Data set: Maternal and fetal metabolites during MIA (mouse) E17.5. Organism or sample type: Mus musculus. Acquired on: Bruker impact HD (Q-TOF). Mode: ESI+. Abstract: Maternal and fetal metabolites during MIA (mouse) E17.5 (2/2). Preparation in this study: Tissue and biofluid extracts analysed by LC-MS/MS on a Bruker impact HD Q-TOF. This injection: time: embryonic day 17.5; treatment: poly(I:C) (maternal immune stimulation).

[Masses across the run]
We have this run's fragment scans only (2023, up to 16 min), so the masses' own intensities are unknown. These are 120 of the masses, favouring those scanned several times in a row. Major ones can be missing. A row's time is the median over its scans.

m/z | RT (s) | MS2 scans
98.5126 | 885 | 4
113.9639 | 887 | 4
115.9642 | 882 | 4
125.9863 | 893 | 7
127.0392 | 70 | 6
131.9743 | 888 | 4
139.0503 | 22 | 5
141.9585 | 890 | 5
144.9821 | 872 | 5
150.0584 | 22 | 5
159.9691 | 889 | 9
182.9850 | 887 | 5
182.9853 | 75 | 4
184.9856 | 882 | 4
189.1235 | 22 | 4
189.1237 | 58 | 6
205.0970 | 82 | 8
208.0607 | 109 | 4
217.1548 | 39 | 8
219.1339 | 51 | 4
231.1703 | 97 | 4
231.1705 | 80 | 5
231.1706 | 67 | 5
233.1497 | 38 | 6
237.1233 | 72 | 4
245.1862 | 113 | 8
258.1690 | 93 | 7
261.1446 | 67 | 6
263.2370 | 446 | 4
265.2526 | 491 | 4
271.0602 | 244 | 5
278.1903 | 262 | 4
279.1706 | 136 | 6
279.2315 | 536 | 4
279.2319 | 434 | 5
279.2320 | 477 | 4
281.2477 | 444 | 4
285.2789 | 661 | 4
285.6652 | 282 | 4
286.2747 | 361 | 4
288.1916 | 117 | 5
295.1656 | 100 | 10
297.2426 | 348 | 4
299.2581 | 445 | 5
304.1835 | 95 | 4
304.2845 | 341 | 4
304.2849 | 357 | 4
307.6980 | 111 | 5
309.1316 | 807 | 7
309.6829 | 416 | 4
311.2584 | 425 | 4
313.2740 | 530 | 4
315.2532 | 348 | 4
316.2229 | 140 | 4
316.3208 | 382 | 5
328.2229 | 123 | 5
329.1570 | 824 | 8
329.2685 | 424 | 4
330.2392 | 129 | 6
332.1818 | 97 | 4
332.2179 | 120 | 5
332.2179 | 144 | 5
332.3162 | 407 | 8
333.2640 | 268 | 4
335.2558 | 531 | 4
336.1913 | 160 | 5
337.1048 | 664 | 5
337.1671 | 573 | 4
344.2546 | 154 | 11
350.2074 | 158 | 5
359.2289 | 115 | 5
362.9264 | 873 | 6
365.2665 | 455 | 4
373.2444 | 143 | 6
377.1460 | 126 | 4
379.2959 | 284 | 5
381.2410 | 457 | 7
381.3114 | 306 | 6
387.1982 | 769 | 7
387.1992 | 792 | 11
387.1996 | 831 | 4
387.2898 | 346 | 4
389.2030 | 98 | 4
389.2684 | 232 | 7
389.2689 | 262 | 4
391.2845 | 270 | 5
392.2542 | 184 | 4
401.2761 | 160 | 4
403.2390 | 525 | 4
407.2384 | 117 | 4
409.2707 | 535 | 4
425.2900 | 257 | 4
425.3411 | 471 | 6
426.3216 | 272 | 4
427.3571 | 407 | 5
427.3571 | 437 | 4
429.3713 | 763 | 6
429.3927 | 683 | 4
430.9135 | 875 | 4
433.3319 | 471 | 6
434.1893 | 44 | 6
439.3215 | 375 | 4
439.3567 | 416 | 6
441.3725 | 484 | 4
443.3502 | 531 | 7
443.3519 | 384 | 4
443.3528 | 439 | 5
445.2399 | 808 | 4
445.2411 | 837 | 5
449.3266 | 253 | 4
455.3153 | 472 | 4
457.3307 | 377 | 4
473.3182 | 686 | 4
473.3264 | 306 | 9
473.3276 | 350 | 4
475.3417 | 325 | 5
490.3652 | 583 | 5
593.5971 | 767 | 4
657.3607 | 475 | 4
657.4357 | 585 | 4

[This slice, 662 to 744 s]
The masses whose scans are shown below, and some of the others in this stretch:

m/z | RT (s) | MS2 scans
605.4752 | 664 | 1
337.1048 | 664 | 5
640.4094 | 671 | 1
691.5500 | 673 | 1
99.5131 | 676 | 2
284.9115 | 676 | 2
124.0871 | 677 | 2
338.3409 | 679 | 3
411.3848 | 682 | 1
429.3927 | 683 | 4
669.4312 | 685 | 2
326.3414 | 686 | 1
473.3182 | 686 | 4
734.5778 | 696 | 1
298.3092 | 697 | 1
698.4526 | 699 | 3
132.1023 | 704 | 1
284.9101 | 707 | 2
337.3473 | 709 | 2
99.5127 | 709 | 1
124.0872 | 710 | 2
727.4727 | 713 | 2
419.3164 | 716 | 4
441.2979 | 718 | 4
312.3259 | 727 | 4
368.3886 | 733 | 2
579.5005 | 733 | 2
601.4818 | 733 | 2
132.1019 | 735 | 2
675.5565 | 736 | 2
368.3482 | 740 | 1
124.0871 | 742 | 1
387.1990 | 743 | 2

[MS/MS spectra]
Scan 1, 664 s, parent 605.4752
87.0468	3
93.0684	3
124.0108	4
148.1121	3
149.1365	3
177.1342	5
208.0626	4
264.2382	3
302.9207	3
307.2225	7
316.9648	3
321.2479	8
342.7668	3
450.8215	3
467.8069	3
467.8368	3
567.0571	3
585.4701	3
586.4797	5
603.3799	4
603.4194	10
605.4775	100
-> Precursor loses HF to 585.4701. Fragments with one fitting formula: 148.1121 C10H14N+.

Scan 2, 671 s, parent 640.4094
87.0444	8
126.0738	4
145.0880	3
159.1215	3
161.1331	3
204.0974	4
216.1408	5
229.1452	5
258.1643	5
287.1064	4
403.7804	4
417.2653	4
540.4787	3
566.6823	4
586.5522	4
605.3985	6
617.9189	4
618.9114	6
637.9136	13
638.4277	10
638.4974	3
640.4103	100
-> Fragments with one fitting formula: 161.1331 C12H17+, 87.0444 C4H7O2+.

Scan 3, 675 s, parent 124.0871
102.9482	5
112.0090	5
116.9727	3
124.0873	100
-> Ion formula probably C6H10N3+.

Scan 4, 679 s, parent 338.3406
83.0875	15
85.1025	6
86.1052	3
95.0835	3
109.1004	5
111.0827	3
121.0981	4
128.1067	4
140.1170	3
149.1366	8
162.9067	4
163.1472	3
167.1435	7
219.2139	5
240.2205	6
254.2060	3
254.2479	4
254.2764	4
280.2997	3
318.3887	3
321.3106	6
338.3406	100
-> Composition C22H44NO+; not identified further. This scan alone may not settle the call.

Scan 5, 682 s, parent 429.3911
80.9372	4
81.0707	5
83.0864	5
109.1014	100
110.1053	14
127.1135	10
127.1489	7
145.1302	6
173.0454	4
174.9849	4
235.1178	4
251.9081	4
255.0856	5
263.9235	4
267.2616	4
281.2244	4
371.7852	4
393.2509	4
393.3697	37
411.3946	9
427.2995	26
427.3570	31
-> Precursor loses 2 H2O to 393.3697. Ion formula probably C26H53O4+. This scan alone may not settle the call.

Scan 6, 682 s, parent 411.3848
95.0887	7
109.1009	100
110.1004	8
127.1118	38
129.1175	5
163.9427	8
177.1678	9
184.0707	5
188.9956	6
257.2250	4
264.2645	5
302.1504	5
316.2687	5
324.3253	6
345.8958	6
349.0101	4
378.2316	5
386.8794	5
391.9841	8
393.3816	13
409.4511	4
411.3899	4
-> Ion formula probably C26H51O3+. This scan alone may not settle the call.
Chance of each structure for C26H50O3 [M+H]+:
  4-(oxolan-2-yl)butan-2-yl octadecanoate, CCCCCCCCCCCCCCCCCC(=O)OC(C)CCC1CCCO1 21%
  6-(oxiran-2-yl)hexyl octadecanoate, CCCCCCCCCCCCCCCCCC(=O)OCCCCCCC1CO1 3%
  something else 76%

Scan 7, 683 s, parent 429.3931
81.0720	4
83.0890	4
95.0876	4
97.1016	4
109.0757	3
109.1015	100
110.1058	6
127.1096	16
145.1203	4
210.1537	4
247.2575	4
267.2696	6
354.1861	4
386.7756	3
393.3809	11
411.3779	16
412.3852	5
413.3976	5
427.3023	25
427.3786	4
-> Ion formula probably C26H53O4+. This scan alone may not settle the call.

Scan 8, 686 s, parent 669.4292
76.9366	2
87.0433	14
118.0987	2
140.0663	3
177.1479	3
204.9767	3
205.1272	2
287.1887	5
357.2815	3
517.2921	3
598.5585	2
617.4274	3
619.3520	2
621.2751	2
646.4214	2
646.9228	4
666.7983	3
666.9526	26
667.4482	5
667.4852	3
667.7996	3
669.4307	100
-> Fragments with one fitting formula: 118.0987 C4H12N3O+, 87.0433 C4H7O2+.

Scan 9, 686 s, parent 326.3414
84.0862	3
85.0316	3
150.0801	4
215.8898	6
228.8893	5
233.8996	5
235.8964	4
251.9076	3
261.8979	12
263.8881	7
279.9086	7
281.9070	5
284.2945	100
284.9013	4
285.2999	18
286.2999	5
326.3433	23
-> Precursor loses C3H6 to 284.2945. Ion formula probably C21H44NO+.

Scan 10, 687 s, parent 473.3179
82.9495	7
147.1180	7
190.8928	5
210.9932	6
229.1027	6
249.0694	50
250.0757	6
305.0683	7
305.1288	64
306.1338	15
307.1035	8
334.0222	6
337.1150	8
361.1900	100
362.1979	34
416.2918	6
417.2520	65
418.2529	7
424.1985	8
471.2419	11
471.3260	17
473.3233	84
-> Fragments with one fitting formula: 147.1180 C11H15+. Formula candidates: C31H41N2O2+ 0.10.

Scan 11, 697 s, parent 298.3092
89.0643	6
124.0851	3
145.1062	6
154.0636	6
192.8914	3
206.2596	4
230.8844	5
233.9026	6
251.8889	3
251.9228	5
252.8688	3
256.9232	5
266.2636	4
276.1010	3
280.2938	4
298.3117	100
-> Ion formula probably C19H40NO+. This scan alone may not settle the call.

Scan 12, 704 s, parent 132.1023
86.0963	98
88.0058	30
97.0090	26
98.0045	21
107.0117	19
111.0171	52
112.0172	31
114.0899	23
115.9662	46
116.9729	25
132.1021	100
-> Precursor loses CH2O2 to 86.0963. Ion C6H14NO2+, likely [M+H]+ of C6H13NO2; structure open.

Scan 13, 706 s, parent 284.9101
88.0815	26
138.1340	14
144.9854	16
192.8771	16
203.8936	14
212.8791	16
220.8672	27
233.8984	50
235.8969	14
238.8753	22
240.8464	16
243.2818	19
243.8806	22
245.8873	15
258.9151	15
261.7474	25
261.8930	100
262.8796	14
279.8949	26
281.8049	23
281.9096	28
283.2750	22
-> Likely inorganic or metal-containing ion. This scan alone may not settle the call.

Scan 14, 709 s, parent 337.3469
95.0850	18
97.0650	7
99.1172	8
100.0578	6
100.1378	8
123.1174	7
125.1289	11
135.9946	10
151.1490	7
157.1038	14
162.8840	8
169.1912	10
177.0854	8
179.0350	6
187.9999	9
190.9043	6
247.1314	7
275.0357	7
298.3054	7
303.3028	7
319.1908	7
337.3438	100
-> Fragments with one fitting formula: 151.1490 C11H19+, 123.1174 C9H15+, 99.1172 C7H15+.

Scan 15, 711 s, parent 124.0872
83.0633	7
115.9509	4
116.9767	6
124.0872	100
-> Ion formula probably C6H10N3+.

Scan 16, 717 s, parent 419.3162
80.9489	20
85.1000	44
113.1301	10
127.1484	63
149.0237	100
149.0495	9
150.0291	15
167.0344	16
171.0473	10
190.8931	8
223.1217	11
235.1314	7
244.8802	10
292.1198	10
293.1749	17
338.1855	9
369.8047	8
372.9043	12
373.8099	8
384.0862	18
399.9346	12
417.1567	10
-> Ion C26H43O4+, likely [M+H]+ of C26H42O4; structure open. Likely class: Benzene and substituted derivatives.
Chance of each structure for C26H42O4 [M+H]+:
  Diisononyl phthalate, CC(C)CCCCCCOC(=O)c1ccccc1C(=O)OCCCCCCC(C)C 11%
  bis(4,5-dimethylheptyl) benzene-1,2-dicarboxylate, CCC(C)C(C)CCCOC(=O)c1ccccc1C(=O)OCCCC(C)C(C)CC 7%
  Octyl decyl phthalate, CCCCCCCCCCOC(=O)c1ccccc1C(=O)OCCCCCCCC 5%
  Bis(3,5,5-trimethylhexyl) phthalate, CC(CCOC(=O)c1ccccc1C(=O)OCCC(C)CC(C)(C)C)CC(C)(C)C 4%
  bis(4,6-dimethylheptan-2-yl) benzene-1,2-dicarboxylate, CC(C)CC(C)CC(C)OC(=O)c1ccccc1C(=O)OC(C)CC(C)CC(C)C 3%
  something else 70%

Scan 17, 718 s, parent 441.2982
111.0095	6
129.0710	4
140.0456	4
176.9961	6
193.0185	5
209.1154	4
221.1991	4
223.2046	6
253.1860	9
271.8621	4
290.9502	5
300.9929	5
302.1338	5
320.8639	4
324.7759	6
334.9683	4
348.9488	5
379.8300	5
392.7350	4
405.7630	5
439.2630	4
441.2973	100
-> Comes out with scan 16, and the two masses fit one molecule, C26H42O4, as [M+H]+ there and [M+Na]+ here. So this ion is probably C26H42NaO4+.

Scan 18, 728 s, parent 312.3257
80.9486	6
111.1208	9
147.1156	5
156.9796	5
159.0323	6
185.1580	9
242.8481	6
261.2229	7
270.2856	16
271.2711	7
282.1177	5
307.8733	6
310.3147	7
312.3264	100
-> Ion formula probably C20H42NO+. This scan alone may not settle the call.

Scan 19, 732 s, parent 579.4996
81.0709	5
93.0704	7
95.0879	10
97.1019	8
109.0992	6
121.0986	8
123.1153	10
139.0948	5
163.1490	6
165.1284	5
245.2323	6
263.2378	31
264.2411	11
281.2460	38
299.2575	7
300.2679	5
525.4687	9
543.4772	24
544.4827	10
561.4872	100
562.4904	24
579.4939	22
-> Precursor loses H2O to 561.4872, 2 H2O to 543.4772. Ion formula probably C36H67O5+. This scan alone may not settle the call.
Chance of each structure for C36H66O5 [M+H]+:
  CCCCCCC(O)CC=CCCCCCCCC(=O)OC(=O)CCCCCCCC=CCC(O)CCCCCC 7%
  something else 93%

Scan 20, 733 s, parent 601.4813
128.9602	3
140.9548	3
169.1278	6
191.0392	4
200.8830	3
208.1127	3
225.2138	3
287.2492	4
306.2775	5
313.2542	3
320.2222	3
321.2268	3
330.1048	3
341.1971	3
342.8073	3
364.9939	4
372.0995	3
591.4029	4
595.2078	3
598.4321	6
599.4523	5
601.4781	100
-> Ion formula probably C36H66NaO5+. Another ion of the same compound would help confirm this.

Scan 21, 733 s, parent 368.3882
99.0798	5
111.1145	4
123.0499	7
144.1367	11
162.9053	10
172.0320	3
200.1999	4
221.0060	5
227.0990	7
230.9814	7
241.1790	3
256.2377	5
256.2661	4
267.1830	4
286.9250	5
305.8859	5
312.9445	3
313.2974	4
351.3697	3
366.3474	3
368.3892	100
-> Ion formula probably C24H50NO+.

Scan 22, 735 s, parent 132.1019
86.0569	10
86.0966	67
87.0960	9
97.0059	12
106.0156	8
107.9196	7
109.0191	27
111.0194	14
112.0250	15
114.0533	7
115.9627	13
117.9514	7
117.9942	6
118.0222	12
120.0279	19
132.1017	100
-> Precursor loses CH2O2 to 86.0966. Ion C6H14NO2+, likely [M+H]+ of C6H13NO2; structure open.

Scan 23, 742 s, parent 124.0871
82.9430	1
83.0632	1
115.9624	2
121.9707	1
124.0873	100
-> Ion formula probably C6H10N3+.

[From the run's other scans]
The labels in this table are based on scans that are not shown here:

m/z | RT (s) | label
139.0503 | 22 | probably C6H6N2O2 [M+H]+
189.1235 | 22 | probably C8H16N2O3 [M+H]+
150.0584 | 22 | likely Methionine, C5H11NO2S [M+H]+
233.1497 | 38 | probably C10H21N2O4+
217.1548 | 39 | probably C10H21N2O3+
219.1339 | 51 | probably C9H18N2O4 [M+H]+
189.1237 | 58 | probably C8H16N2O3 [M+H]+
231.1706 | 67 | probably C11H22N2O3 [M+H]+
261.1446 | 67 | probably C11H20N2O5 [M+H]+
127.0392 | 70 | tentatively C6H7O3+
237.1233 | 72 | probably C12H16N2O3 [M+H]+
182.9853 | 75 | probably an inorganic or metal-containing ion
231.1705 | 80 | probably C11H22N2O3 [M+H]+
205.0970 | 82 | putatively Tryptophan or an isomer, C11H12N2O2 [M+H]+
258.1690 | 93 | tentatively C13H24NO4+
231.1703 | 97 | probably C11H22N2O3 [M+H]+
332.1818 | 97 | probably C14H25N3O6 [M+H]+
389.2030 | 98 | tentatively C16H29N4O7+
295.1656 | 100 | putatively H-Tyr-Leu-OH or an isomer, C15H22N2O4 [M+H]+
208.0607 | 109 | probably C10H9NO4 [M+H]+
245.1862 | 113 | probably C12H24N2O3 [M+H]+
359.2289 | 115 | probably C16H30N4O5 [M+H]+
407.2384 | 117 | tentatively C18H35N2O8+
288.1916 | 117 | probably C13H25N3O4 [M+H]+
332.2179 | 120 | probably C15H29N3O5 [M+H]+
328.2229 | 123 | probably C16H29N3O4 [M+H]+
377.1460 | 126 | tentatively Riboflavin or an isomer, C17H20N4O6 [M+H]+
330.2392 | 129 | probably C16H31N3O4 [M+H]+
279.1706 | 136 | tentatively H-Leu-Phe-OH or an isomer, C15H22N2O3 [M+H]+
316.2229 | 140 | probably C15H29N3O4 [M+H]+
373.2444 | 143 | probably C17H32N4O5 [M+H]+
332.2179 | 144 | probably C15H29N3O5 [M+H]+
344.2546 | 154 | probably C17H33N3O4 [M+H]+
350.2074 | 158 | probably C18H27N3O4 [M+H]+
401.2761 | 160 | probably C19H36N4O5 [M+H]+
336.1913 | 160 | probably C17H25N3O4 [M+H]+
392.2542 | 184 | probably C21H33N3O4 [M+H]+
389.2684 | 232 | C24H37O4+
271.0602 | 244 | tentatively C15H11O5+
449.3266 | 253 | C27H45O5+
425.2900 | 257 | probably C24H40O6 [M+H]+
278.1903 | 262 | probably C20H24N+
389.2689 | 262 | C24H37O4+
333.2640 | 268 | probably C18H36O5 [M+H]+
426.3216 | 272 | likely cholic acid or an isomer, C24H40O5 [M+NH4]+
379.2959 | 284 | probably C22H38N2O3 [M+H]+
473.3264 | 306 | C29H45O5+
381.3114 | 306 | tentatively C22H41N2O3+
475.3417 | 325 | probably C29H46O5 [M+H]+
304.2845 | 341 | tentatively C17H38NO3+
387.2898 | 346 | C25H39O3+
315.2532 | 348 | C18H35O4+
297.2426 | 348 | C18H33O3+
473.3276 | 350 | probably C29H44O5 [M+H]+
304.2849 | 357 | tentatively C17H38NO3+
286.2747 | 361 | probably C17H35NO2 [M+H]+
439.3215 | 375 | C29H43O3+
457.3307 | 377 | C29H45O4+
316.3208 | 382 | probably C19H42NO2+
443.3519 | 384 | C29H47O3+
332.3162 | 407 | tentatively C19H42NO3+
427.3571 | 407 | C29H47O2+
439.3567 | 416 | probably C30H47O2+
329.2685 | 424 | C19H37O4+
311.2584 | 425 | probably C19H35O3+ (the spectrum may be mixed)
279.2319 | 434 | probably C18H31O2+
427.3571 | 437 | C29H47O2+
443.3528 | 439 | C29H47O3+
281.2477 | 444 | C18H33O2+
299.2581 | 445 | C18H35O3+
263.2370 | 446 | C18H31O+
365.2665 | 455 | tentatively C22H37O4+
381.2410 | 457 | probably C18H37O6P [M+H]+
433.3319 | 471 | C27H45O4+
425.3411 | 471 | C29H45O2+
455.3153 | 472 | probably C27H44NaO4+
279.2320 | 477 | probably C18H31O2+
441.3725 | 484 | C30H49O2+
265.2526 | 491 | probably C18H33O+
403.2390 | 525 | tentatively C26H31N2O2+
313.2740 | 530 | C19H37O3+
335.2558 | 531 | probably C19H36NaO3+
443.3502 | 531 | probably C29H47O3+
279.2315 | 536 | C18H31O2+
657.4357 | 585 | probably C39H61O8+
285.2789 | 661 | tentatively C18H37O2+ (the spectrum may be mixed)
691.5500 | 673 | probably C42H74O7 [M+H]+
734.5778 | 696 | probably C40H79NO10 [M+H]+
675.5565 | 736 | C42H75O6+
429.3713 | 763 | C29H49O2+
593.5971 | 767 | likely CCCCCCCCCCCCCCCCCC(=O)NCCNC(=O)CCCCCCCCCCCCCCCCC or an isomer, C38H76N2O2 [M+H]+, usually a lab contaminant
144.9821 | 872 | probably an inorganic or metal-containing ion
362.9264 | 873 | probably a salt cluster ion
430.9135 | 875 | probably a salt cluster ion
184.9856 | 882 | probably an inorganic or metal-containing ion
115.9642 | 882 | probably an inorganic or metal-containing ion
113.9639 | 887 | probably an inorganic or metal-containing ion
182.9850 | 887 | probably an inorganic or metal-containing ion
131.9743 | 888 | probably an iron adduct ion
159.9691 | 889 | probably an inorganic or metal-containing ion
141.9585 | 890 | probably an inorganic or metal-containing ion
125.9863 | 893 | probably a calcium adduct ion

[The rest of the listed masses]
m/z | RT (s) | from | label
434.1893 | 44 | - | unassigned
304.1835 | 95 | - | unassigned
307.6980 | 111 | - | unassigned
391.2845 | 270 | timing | probably [M+H-H2O]+ of the molecule that gives 426.3216 (likely cholic acid or an isomer)
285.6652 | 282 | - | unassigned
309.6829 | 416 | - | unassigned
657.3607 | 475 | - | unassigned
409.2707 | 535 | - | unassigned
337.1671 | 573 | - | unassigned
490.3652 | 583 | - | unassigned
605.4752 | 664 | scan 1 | unassigned
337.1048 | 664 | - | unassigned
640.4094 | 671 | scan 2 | unassigned
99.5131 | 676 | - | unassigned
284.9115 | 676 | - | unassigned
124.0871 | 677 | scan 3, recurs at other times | tentatively C6H10N3+ (perhaps background, or a peak's tail)
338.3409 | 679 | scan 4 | probably C22H44NO+
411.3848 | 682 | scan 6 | tentatively C26H51O3+
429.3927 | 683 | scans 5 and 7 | tentatively C26H53O4+
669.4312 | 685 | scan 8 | unassigned
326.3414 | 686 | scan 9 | tentatively C21H44NO+
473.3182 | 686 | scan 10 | unassigned
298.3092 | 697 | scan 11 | tentatively C19H40NO+
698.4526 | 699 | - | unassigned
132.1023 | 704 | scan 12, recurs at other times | probably C6H13NO2 [M+H]+ (perhaps background, or a peak's tail)
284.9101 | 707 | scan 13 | probably an inorganic or metal-containing ion
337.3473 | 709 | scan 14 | unassigned
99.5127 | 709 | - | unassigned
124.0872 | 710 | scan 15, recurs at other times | tentatively C6H10N3+ (perhaps background, or a peak's tail)
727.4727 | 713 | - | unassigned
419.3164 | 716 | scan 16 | probably C26H42O4 [M+H]+
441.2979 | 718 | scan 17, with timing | probably [M+Na]+ of the molecule that gives 419.3164 (C26H42O4)
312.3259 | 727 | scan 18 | tentatively C20H42NO+
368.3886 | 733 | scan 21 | tentatively C24H50NO+
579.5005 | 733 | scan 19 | tentatively C36H67O5+
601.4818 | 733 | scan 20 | tentatively C36H66NaO5+
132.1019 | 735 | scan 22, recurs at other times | probably C6H13NO2 [M+H]+ (perhaps background, or a peak's tail)
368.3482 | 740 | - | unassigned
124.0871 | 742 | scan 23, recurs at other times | tentatively C6H10N3+ (perhaps background, or a peak's tail)
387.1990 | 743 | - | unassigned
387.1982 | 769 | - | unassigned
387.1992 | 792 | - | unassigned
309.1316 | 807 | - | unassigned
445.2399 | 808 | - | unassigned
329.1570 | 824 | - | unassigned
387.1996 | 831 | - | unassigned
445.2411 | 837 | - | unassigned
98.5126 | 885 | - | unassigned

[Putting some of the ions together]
- At 272 s, 2 masses probably come from one molecule, likely cholic acid or an isomer (C24H40O5): 426.3216 [M+NH4]+ and 391.2845 [M+H-H2O]+.
- At 716 s, 2 masses probably come from one molecule, C26H42O4: 419.3164 [M+H]+ and 441.2979 [M+Na]+.